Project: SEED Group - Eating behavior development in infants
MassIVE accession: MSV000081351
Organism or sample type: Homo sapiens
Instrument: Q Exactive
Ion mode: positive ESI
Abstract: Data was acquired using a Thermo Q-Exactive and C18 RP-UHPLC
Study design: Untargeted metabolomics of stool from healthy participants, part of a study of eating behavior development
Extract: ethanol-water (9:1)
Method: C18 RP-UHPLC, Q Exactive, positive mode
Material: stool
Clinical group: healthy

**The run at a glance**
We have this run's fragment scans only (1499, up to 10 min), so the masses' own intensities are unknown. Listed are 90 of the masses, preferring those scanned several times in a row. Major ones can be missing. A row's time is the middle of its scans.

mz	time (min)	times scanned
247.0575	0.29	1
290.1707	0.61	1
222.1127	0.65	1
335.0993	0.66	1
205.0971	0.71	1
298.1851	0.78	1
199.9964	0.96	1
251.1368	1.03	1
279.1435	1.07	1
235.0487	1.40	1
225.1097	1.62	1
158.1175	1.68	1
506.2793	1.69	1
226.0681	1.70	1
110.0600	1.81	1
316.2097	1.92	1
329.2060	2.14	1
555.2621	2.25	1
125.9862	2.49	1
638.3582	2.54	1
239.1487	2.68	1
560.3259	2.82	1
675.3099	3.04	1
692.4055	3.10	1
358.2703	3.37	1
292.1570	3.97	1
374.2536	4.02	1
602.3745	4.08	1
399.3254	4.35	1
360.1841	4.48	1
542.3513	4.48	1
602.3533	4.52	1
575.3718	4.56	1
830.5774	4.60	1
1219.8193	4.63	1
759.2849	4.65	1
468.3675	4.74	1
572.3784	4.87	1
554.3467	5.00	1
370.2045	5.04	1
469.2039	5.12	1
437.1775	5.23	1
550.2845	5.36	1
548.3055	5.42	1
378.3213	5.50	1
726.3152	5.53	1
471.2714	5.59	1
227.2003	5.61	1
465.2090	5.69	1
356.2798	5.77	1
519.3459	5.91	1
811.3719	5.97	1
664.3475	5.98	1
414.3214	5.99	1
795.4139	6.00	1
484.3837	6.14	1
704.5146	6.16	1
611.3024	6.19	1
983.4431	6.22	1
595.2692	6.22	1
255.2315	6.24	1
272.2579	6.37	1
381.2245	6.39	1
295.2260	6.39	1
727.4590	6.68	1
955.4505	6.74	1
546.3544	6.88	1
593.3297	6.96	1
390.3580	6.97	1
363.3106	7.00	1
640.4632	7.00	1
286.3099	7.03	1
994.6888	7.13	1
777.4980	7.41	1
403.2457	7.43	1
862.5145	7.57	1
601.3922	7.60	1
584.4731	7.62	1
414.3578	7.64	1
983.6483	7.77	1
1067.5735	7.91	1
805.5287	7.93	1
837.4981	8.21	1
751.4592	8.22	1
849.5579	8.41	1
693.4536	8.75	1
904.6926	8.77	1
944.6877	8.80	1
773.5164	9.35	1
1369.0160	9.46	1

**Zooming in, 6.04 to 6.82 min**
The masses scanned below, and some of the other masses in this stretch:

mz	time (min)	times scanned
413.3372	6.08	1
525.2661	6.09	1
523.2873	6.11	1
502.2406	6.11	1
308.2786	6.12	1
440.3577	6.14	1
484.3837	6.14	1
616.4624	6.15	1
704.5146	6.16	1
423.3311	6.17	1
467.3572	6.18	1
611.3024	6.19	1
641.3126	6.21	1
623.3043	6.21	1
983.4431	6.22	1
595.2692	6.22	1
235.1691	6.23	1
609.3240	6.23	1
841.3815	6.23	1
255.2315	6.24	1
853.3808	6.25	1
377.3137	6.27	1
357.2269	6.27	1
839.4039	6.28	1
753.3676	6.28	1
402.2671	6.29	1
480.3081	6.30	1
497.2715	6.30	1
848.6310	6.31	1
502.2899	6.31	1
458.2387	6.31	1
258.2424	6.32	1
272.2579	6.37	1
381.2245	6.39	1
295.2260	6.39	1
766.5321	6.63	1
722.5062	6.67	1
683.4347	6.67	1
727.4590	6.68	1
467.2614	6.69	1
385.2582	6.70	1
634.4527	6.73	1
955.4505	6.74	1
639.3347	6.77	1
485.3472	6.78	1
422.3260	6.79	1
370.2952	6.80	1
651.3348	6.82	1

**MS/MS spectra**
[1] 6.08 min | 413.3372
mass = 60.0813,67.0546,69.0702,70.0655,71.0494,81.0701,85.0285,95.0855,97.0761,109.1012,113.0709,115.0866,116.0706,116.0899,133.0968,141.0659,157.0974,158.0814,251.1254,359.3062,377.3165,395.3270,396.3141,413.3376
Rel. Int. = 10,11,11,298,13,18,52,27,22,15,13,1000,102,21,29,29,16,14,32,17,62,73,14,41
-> C23H45N2O4+; most likely C23H44N2O4 as [M+H]+. No structure assigned. (p = 0.96). Likely class: Carboxylic acids and derivatives.
Peak assignments: m/z 70.0655 C4H8N+; m/z 85.0285 C4H5O2+; m/z 115.0866 C5H11N2O+; m/z 116.0706 C5H10NO2+; m/z 377.3165 C23H41N2O2+ (2 H2O lost); m/z 395.3270 C23H43N2O3+ (H2O lost); m/z 413.3376 C23H45N2O4+ (precursor)

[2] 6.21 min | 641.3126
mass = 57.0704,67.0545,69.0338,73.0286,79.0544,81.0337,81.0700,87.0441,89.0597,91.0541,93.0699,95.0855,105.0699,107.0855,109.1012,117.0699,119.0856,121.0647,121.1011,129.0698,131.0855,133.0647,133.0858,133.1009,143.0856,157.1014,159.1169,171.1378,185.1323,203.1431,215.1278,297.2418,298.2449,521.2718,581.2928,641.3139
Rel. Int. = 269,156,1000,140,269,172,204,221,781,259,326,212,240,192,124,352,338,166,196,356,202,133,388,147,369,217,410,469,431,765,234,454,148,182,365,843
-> Precursor loses C2H4O2 to 581.2928. Small ions: 159.1169 C12H15+, 157.1014 C12H13+, 143.0856 C11H11+, 131.0855 C10H11+, 129.0698 C10H9+, 121.1011 C9H13+, 121.0647 C8H9O+, 119.0856 C9H11+, 117.0699 C9H9+, 109.1012 C8H13+, 107.0855 C8H11+, 105.0699 C8H9+, 95.0855 C7H11+, 93.0699 C7H9+, 91.0541 C7H7+, 89.0597 C4H9O2+, 87.0441 C4H7O2+, 81.0700 C6H9+, 81.0337 C5H5O+, 79.0544 C6H7+, 73.0286 C3H5O2+, 69.0338 C4H5O+, 67.0545 C5H7+, 57.0704 C4H9+. Tentative formulas, best first: C27H49N2O15+, score 0.25. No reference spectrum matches.

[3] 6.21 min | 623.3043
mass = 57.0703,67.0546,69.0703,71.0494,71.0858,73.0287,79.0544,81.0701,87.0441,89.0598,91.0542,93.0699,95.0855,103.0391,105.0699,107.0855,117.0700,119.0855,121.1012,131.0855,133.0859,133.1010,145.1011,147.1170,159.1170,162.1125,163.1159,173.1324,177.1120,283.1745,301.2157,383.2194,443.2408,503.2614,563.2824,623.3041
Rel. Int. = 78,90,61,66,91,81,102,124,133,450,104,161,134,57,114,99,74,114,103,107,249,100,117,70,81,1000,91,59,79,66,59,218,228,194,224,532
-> Precursor loses C2H4O2 to 563.2824, C6H12O6 to 443.2408. Small ions: 173.1324 C13H17+, 162.1125 C7H16NO3+, 159.1170 C12H15+, 147.1170 C11H15+, 145.1011 C11H13+, 131.0855 C10H11+, 121.1012 C9H13+, 119.0855 C9H11+, 117.0700 C9H9+, 107.0855 C8H11+, 105.0699 C8H9+, 103.0391 C4H7O3+, 95.0855 C7H11+, 93.0699 C7H9+, 91.0542 C7H7+, 89.0598 C4H9O2+, 87.0441 C4H7O2+, 81.0701 C6H9+, 79.0544 C6H7+, 73.0287 C3H5O2+, 71.0858 C5H11+, 71.0494 C4H7O+, 69.0703 C5H9+, 67.0546 C5H7+, 57.0703 C4H9+. Formula: undetermined. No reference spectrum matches.

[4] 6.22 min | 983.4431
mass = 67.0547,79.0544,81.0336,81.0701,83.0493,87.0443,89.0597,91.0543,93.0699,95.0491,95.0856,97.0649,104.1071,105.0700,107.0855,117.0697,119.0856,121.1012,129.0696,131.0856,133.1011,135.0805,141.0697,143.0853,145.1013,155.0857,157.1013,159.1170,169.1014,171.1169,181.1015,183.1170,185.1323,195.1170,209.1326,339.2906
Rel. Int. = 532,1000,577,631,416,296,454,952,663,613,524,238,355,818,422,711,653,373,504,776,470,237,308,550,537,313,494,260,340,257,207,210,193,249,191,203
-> Small ions: 171.1169 C13H15+, 169.1014 C13H13+, 159.1170 C12H15+, 157.1013 C12H13+, 155.0857 C12H11+, 145.1013 C11H13+, 143.0853 C11H11+, 141.0697 C11H9+, 135.0805 C9H11O+, 131.0856 C10H11+, 129.0696 C10H9+, 121.1012 C9H13+, 119.0856 C9H11+, 117.0697 C9H9+, 107.0855 C8H11+, 105.0700 C8H9+, 104.1071 C5H14NO+, 97.0649 C6H9O+, 95.0856 C7H11+, 95.0491 C6H7O+, 93.0699 C7H9+, 91.0543 C7H7+, 89.0597 C4H9O2+, 87.0443 C4H7O2+, 83.0493 C5H7O+, 81.0701 C6H9+, 81.0336 C5H5O+, 79.0544 C6H7+, 67.0547 C5H7+. Formula: undetermined. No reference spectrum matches.

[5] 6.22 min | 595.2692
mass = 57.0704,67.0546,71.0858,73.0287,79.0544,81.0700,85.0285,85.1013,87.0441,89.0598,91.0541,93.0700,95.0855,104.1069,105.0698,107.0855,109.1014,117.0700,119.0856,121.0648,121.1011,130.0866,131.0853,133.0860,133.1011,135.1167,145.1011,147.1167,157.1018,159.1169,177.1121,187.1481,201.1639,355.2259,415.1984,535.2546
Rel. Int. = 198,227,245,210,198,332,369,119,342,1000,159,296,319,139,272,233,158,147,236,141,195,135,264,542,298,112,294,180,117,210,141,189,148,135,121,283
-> Tentative composition C28H44NaO12+. This ion alone may not settle the call. (p = 0.72).
Peak assignments: m/z 57.0704 C4H9+; m/z 67.0546 C5H7+; m/z 71.0858 C5H11+; m/z 73.0287 C3H5O2+; m/z 79.0544 C6H7+; m/z 81.0700 C6H9+; m/z 85.0285 C4H5O2+; m/z 85.1013 C6H13+; m/z 87.0441 C4H7O2+; m/z 89.0598 C4H9O2+; m/z 91.0541 C7H7+; m/z 93.0700 C7H9+; m/z 95.0855 C7H11+; m/z 105.0698 C8H9+; m/z 107.0855 C8H11+; m/z 109.1014 C8H13+; m/z 117.0700 C9H9+; m/z 119.0856 C9H11+; m/z 121.0648 C8H9O+; m/z 121.1011 C9H13+; m/z 131.0853 C10H11+; m/z 135.1167 C10H15+; m/z 145.1011 C11H13+; m/z 147.1167 C11H15+; m/z 157.1018 C12H13+; m/z 159.1169 C12H15+; m/z 177.1121 C8H17O4+; m/z 187.1481 C14H19+; m/z 201.1639 C15H21+; m/z 535.2546 C28H39O10+

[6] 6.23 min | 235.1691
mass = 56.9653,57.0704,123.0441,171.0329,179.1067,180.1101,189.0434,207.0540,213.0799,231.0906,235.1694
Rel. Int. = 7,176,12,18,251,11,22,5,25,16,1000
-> Likely 3,5-Ditert-butyl-4-hydroxybenzaldehyde, CC(C)(C)c1cc(C=O)cc(C(C)(C)C)c1O (C15H22O2, [M+H]+). (p = 0.87).
Candidates for C15H22O2 [M+H]+, with the chance of each: 3,5-Ditert-butyl-4-hydroxybenzaldehyde, CC(C)(C)c1cc(C=O)cc(C(C)(C)C)c1O, p=0.87; 3,5-Di-tert-butylsalicylaldehyde, CC(C)(C)c1cc(C=O)c(O)c(C(C)(C)C)c1, p=0.06; something else, p=0.07
Peak assignments: m/z 57.0704 C4H9+ (*C(C)(C)C); m/z 123.0441 C7H7O2+; m/z 179.1067 C11H15O2+ (*c1cc(C=O)cc(C(C)(C)C)c1O); m/z 235.1694 C15H23O2+ (precursor)

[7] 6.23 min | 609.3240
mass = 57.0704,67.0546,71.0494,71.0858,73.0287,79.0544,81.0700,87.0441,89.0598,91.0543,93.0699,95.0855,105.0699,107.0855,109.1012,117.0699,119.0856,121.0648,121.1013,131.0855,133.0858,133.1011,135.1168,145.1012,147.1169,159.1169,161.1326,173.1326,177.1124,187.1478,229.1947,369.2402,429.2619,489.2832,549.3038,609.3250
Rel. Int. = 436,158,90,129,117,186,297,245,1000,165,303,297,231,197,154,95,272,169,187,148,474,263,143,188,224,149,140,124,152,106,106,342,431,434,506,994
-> Precursor loses C2H4O2 to 549.3038, C6H12O6 to 429.2619. Small ions: 173.1326 C13H17+, 161.1326 C12H17+, 159.1169 C12H15+, 147.1169 C11H15+, 145.1012 C11H13+, 135.1168 C10H15+, 131.0855 C10H11+, 121.1013 C9H13+, 121.0648 C8H9O+, 119.0856 C9H11+, 117.0699 C9H9+, 109.1012 C8H13+, 107.0855 C8H11+, 105.0699 C8H9+, 95.0855 C7H11+, 93.0699 C7H9+, 91.0543 C7H7+, 89.0598 C4H9O2+, 87.0441 C4H7O2+, 81.0700 C6H9+, 79.0544 C6H7+, 73.0287 C3H5O2+, 71.0858 C5H11+, 71.0494 C4H7O+, 67.0546 C5H7+, 57.0704 C4H9+. Tentative formulas, best first: C30H50NaO11+, score 0.23. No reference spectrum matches.

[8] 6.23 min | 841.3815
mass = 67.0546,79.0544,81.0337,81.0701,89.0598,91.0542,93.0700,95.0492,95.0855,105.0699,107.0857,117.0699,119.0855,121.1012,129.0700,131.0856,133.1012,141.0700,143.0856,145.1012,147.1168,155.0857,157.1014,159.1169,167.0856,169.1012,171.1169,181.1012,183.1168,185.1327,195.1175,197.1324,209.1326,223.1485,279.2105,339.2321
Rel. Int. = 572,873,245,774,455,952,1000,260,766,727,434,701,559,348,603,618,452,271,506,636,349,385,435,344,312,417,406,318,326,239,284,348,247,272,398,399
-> Small ions: 171.1169 C13H15+, 169.1012 C13H13+, 159.1169 C12H15+, 157.1014 C12H13+, 155.0857 C12H11+, 147.1168 C11H15+, 145.1012 C11H13+, 143.0856 C11H11+, 141.0700 C11H9+, 131.0856 C10H11+, 129.0700 C10H9+, 121.1012 C9H13+, 119.0855 C9H11+, 117.0699 C9H9+, 107.0857 C8H11+, 105.0699 C8H9+, 95.0855 C7H11+, 95.0492 C6H7O+, 93.0700 C7H9+, 91.0542 C7H7+, 89.0598 C4H9O2+, 81.0701 C6H9+, 81.0337 C5H5O+, 79.0544 C6H7+, 67.0546 C5H7+. Formula: undetermined. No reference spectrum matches.

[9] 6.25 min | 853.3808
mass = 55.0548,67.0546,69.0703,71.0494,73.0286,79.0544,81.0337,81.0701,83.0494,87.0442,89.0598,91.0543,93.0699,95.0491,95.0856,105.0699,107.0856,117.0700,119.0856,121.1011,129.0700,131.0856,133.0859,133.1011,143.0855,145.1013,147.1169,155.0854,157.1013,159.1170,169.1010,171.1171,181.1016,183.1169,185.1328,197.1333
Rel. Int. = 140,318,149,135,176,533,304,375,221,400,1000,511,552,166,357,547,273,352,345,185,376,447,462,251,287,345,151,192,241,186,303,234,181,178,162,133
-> Small ions: 171.1171 C13H15+, 169.1010 C13H13+, 159.1170 C12H15+, 157.1013 C12H13+, 155.0854 C12H11+, 147.1169 C11H15+, 145.1013 C11H13+, 143.0855 C11H11+, 131.0856 C10H11+, 129.0700 C10H9+, 121.1011 C9H13+, 119.0856 C9H11+, 117.0700 C9H9+, 107.0856 C8H11+, 105.0699 C8H9+, 95.0856 C7H11+, 95.0491 C6H7O+, 93.0699 C7H9+, 91.0543 C7H7+, 89.0598 C4H9O2+, 87.0442 C4H7O2+, 83.0494 C5H7O+, 81.0701 C6H9+, 81.0337 C5H5O+, 79.0544 C6H7+, 73.0286 C3H5O2+, 71.0494 C4H7O+, 69.0703 C5H9+, 67.0546 C5H7+, 55.0548 C4H7+. Formula: undetermined. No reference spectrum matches.

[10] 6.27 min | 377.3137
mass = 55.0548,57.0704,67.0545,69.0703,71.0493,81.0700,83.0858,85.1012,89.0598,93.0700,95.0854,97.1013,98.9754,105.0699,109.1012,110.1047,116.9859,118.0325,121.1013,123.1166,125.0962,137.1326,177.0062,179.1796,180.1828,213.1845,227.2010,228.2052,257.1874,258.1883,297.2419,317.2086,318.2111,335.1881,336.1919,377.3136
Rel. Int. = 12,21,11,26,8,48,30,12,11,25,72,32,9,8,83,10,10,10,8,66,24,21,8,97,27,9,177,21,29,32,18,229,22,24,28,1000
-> C21H42N2NaO2+; most likely C21H42N2O2 as [M+Na]+. No structure assigned. This ion alone may not settle the call. (p = 0.92).
Peak assignments: m/z 55.0548 C4H7+; m/z 57.0704 C4H9+; m/z 67.0545 C5H7+; m/z 69.0703 C5H9+; m/z 81.0700 C6H9+; m/z 83.0858 C6H11+; m/z 85.1012 C6H13+; m/z 93.0700 C7H9+; m/z 95.0854 C7H11+; m/z 97.1013 C7H13+; m/z 109.1012 C8H13+; m/z 123.1166 C9H15+; m/z 125.0962 C8H13O+; m/z 137.1326 C10H17+; m/z 179.1796 C13H23+; m/z 227.2010 C14H27O2+; m/z 377.3136 C21H42N2NaO2+ (precursor)

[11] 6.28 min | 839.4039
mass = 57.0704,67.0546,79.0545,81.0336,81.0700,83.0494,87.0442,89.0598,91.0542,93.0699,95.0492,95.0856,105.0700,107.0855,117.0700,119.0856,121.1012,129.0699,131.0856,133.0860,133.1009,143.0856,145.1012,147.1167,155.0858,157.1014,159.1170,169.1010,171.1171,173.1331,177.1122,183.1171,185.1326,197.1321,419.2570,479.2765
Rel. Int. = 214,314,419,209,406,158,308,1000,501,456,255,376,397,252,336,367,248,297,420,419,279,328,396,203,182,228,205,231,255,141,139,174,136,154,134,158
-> Small ions: 173.1331 C13H17+, 171.1171 C13H15+, 169.1010 C13H13+, 159.1170 C12H15+, 157.1014 C12H13+, 155.0858 C12H11+, 147.1167 C11H15+, 145.1012 C11H13+, 143.0856 C11H11+, 131.0856 C10H11+, 129.0699 C10H9+, 121.1012 C9H13+, 119.0856 C9H11+, 117.0700 C9H9+, 107.0855 C8H11+, 105.0700 C8H9+, 95.0856 C7H11+, 95.0492 C6H7O+, 93.0699 C7H9+, 91.0542 C7H7+, 89.0598 C4H9O2+, 87.0442 C4H7O2+, 83.0494 C5H7O+, 81.0700 C6H9+, 81.0336 C5H5O+, 79.0545 C6H7+, 67.0546 C5H7+, 57.0704 C4H9+. Formula: undetermined. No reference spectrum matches.

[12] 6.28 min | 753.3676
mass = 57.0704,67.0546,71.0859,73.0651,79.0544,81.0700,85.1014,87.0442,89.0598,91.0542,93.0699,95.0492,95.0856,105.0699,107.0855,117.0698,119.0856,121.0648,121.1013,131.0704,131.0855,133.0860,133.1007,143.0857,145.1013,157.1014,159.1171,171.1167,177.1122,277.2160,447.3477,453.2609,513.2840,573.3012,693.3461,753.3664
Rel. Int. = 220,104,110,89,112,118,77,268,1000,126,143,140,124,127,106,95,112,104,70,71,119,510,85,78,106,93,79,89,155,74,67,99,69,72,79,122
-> Tentative formulas, best first: C38H57O15+, score 0.66. Top candidate: [M+H]+ of C38H56O15. Under C38H57O15+: assigned ions: 693.3461 C36H53O13+, 513.2840 C30H41O7+, 447.3477 C28H47O4+, 277.2160 C18H29O2+, 177.1122 C8H17O4+, 171.1167 C13H15+, 159.1171 C12H15+, 157.1014 C12H13+, 145.1013 C11H13+, 143.0857 C11H11+, 131.0855 C10H11+, 131.0704 C6H11O3+, 121.1013 C9H13+, 121.0648 C8H9O+, 119.0856 C9H11+, 117.0698 C9H9+, 107.0855 C8H11+, 105.0699 C8H9+, 95.0856 C7H11+, 95.0492 C6H7O+, 93.0699 C7H9+, 91.0542 C7H7+, 89.0598 C4H9O2+, 87.0442 C4H7O2+, 85.1014 C6H13+, 81.0700 C6H9+, 79.0544 C6H7+, 73.0651 C4H9O+, 71.0859 C5H11+, 67.0546 C5H7+, 57.0704 C4H9+. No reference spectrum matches.

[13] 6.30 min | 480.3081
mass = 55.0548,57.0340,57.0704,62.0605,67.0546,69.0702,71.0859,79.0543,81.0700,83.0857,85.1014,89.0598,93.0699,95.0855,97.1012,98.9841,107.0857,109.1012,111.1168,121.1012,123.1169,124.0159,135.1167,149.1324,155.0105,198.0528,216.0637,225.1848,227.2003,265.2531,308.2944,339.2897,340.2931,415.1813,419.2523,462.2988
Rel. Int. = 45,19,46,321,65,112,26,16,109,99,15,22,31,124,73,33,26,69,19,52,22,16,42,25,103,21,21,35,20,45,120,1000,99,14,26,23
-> [M+H]+ of LPE 18:1, C23H46NO7P (rule-based lipid annotation).
Peak assignments: m/z 55.0548 C4H7+; m/z 57.0704 C4H9+; m/z 62.0605 C2H8NO+; m/z 67.0546 C5H7+; m/z 69.0702 C5H9+; m/z 81.0700 C6H9+; m/z 83.0857 C6H11+; m/z 95.0855 C7H11+; m/z 97.1012 C7H13+; m/z 109.1012 C8H13+; m/z 121.1012 C9H13+; m/z 135.1167 C10H15+; m/z 155.0105 C3H8O5P+; m/z 265.2531 C18H33O+; m/z 308.2944 C20H38NO+; m/z 339.2897 C21H39O3+

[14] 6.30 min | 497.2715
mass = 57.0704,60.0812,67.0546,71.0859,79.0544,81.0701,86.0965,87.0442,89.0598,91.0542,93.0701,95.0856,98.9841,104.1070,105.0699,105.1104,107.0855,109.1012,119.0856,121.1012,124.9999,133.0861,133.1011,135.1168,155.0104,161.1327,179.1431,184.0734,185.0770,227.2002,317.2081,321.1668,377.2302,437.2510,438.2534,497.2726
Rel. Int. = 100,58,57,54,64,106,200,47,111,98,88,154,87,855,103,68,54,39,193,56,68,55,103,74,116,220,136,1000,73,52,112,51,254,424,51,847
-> Precursor loses C2H4O2 to 437.2510, C6H12O6 to 317.2081. Small ions: 161.1327 C12H17+, 135.1168 C10H15+, 121.1012 C9H13+, 119.0856 C9H11+, 107.0855 C8H11+, 105.0699 C8H9+, 104.1070 C5H14NO+, 95.0856 C7H11+, 93.0701 C7H9+, 91.0542 C7H7+, 89.0598 C4H9O2+, 86.0965 C5H12N+, 81.0701 C6H9+, 79.0544 C6H7+, 71.0859 C5H11+, 67.0546 C5H7+, 60.0812 C3H10N+, 57.0704 C4H9+. Formula: undetermined. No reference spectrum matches.

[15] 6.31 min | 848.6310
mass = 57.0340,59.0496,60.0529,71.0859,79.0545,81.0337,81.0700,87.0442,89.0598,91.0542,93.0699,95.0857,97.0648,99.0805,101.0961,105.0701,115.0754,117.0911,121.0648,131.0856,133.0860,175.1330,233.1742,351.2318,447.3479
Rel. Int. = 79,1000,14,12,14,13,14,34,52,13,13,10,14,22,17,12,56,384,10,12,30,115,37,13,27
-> Likely CC(O)COC(C)COC(C)COC(C)COC(C)COC(C)COC(C)COC(C)COC(C)COC(C)COC(C)COC(C)COC(C)COC(C)CO (C42H86O15, [M+NH4]+). (p = 0.78). Likely class: Organooxygen compounds.
Candidates for C42H86O15 [M+NH4]+, with the chance of each: CC(O)COC(C)COC(C)COC(C)COC(C)COC(C)COC(C)COC(C)COC(C)COC(C)COC(C)COC(C)COC(C)COC(C)CO, p=0.78; something else, p=0.22
Peak assignments: m/z 57.0340 C3H5O+; m/z 59.0496 C3H7O+; m/z 89.0598 C4H9O2+ (*COC(C)CO); m/z 115.0754 C6H11O2+; m/z 117.0911 C6H13O2+; m/z 175.1330 C9H19O3+

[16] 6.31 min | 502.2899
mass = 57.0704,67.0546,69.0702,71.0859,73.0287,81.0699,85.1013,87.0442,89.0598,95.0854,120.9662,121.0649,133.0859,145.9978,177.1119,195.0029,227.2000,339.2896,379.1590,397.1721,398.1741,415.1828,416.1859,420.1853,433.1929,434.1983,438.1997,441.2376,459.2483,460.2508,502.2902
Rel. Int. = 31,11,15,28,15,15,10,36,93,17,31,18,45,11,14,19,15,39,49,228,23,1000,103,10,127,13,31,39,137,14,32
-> Elutes with scan 13, and together they fit one molecule, C23H46NO7P, as [M+H]+ there and [M+Na]+ here. That would make the ion C23H46NNaO7P+.

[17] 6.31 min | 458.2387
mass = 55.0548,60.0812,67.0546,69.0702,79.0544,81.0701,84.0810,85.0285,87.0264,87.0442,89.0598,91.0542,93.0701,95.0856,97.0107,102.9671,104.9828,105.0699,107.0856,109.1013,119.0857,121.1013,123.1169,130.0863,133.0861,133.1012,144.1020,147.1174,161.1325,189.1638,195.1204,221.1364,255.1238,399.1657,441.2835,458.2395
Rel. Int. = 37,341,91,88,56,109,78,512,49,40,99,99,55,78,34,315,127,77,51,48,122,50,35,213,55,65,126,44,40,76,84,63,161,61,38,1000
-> Precursor loses C3H9N to 399.1657. Small ions: 161.1325 C12H17+, 147.1174 C11H15+, 144.1020 C7H14NO2+, 130.0863 C6H12NO2+, 123.1169 C9H15+, 121.1013 C9H13+, 119.0857 C9H11+, 109.1013 C8H13+, 107.0856 C8H11+, 105.0699 C8H9+, 95.0856 C7H11+, 93.0701 C7H9+, 91.0542 C7H7+, 89.0598 C4H9O2+, 87.0442 C4H7O2+, 85.0285 C4H5O2+, 84.0810 C5H10N+, 81.0701 C6H9+, 79.0544 C6H7+, 69.0702 C5H9+, 67.0546 C5H7+, 60.0812 C3H10N+, 55.0548 C4H7+. Formula: undetermined. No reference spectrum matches.

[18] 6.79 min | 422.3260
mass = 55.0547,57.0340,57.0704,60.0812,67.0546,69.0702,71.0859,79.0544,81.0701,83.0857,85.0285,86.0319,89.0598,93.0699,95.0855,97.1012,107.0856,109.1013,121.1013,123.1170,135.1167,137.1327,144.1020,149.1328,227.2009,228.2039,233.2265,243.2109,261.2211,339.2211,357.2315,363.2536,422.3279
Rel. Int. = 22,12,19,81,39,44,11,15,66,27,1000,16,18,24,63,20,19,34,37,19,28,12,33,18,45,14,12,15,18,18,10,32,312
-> Fragments are those of a acylcarnitine. Mass fits CAR 18:3, C25H43NO4, as [M+H]+.
Peak assignments: m/z 60.0812 C3H10N+; m/z 69.0702 C5H9+; m/z 81.0701 C6H9+; m/z 85.0285 C4H5O2+; m/z 95.0855 C7H11+; m/z 227.2009 C14H27O2+; m/z 422.3279 C25H44NO4+ (precursor)

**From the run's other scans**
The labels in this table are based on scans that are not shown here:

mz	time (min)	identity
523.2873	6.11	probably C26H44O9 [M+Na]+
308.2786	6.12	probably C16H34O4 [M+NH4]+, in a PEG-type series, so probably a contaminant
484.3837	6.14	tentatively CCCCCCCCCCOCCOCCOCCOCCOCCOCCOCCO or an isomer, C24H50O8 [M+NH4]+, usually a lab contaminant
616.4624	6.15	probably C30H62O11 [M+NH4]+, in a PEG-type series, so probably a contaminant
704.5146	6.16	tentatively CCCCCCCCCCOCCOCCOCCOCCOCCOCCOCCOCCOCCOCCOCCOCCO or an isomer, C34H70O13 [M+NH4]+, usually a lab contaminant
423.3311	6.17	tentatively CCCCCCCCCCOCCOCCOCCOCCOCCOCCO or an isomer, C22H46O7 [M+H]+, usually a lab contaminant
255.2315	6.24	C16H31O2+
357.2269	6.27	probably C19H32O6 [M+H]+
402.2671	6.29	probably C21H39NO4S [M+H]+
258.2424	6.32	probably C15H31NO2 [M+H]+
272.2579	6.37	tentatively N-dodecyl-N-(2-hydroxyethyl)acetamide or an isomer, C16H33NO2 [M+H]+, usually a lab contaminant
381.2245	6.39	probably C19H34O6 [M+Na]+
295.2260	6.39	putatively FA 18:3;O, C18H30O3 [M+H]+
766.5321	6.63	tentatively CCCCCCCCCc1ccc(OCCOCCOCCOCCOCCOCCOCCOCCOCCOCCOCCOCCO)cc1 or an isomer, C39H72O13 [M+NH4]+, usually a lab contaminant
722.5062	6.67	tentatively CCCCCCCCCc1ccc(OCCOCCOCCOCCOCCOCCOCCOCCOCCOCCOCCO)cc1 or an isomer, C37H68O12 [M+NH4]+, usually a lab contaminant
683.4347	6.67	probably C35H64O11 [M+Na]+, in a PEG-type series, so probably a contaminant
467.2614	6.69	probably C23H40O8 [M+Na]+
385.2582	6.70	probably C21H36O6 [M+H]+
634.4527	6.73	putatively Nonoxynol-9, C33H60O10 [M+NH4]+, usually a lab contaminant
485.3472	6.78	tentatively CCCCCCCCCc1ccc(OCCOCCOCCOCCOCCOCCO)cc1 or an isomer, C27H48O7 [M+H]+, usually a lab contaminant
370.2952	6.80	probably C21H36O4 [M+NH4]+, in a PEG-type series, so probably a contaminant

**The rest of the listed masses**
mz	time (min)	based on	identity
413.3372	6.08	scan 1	probably C23H44N2O4 [M+H]+
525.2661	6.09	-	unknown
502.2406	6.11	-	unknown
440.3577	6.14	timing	probably [M+NH4]+ of the molecule that gives 423.3311 (tentatively CCCCCCCCCCOCCOCCOCCOCCOCCOCCO or an isomer), usually a lab contaminant
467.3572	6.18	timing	probably [M+H]+ of the molecule that gives 484.3837 (tentatively CCCCCCCCCCOCCOCCOCCOCCOCCOCCOCCO or an isomer), usually a lab contaminant
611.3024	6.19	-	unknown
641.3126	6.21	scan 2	unknown
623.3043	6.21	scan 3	unknown
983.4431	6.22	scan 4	unknown
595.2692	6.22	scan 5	tentatively C28H44NaO12+
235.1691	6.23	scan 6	likely 3,5-Ditert-butyl-4-hydroxybenzaldehyde, C15H22O2 [M+H]+, usually a lab contaminant
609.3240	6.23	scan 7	unknown
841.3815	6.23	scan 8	unknown
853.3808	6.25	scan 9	unknown
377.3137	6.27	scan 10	probably C21H42N2O2 [M+Na]+
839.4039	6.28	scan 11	unknown
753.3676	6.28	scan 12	unknown
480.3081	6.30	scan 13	LPE 18:1, C23H46NO7P [M+H]+
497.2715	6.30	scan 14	unknown
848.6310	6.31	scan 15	likely CC(O)COC(C)COC(C)COC(C)COC(C)COC(C)COC(C)COC(C)COC(C)COC(C)COC(C)COC(C)COC(C)COC(C)CO, C42H86O15 [M+NH4]+, usually a lab contaminant
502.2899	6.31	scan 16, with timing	probably [M+Na]+ of the molecule that gives 480.3081 (LPE 18:1)
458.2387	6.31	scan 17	unknown
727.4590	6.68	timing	probably [M+Na]+ of the molecule that gives 722.5062 (C37H68O12), usually a lab contaminant
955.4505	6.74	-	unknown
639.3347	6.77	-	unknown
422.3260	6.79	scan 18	CAR 18:3, C25H43NO4 [M+H]+
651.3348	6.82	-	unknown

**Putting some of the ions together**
- At 6.14 min, 2 masses probably come from one molecule, tentatively CCCCCCCCCCOCCOCCOCCOCCOCCOCCOCCO or an isomer (C24H50O8), usually a lab contaminant: 484.3837 [M+NH4]+ and 467.3572 [M+H]+.
- At 6.17 min, 2 masses probably come from one molecule, tentatively CCCCCCCCCCOCCOCCOCCOCCOCCOCCO or an isomer (C22H46O7), usually a lab contaminant: 423.3311 [M+H]+ and 440.3577 [M+NH4]+.
- At 6.30 min, 2 masses probably come from one molecule, LPE 18:1 (C23H46NO7P): 480.3081 [M+H]+ and 502.2899 [M+Na]+.
- At 6.67 min, 2 masses probably come from one molecule, tentatively CCCCCCCCCc1ccc(OCCOCCOCCOCCOCCOCCOCCOCCOCCOCCOCCO)cc1 or an isomer (C37H68O12), usually a lab contaminant: 722.5062 [M+NH4]+ and 727.4590 [M+Na]+.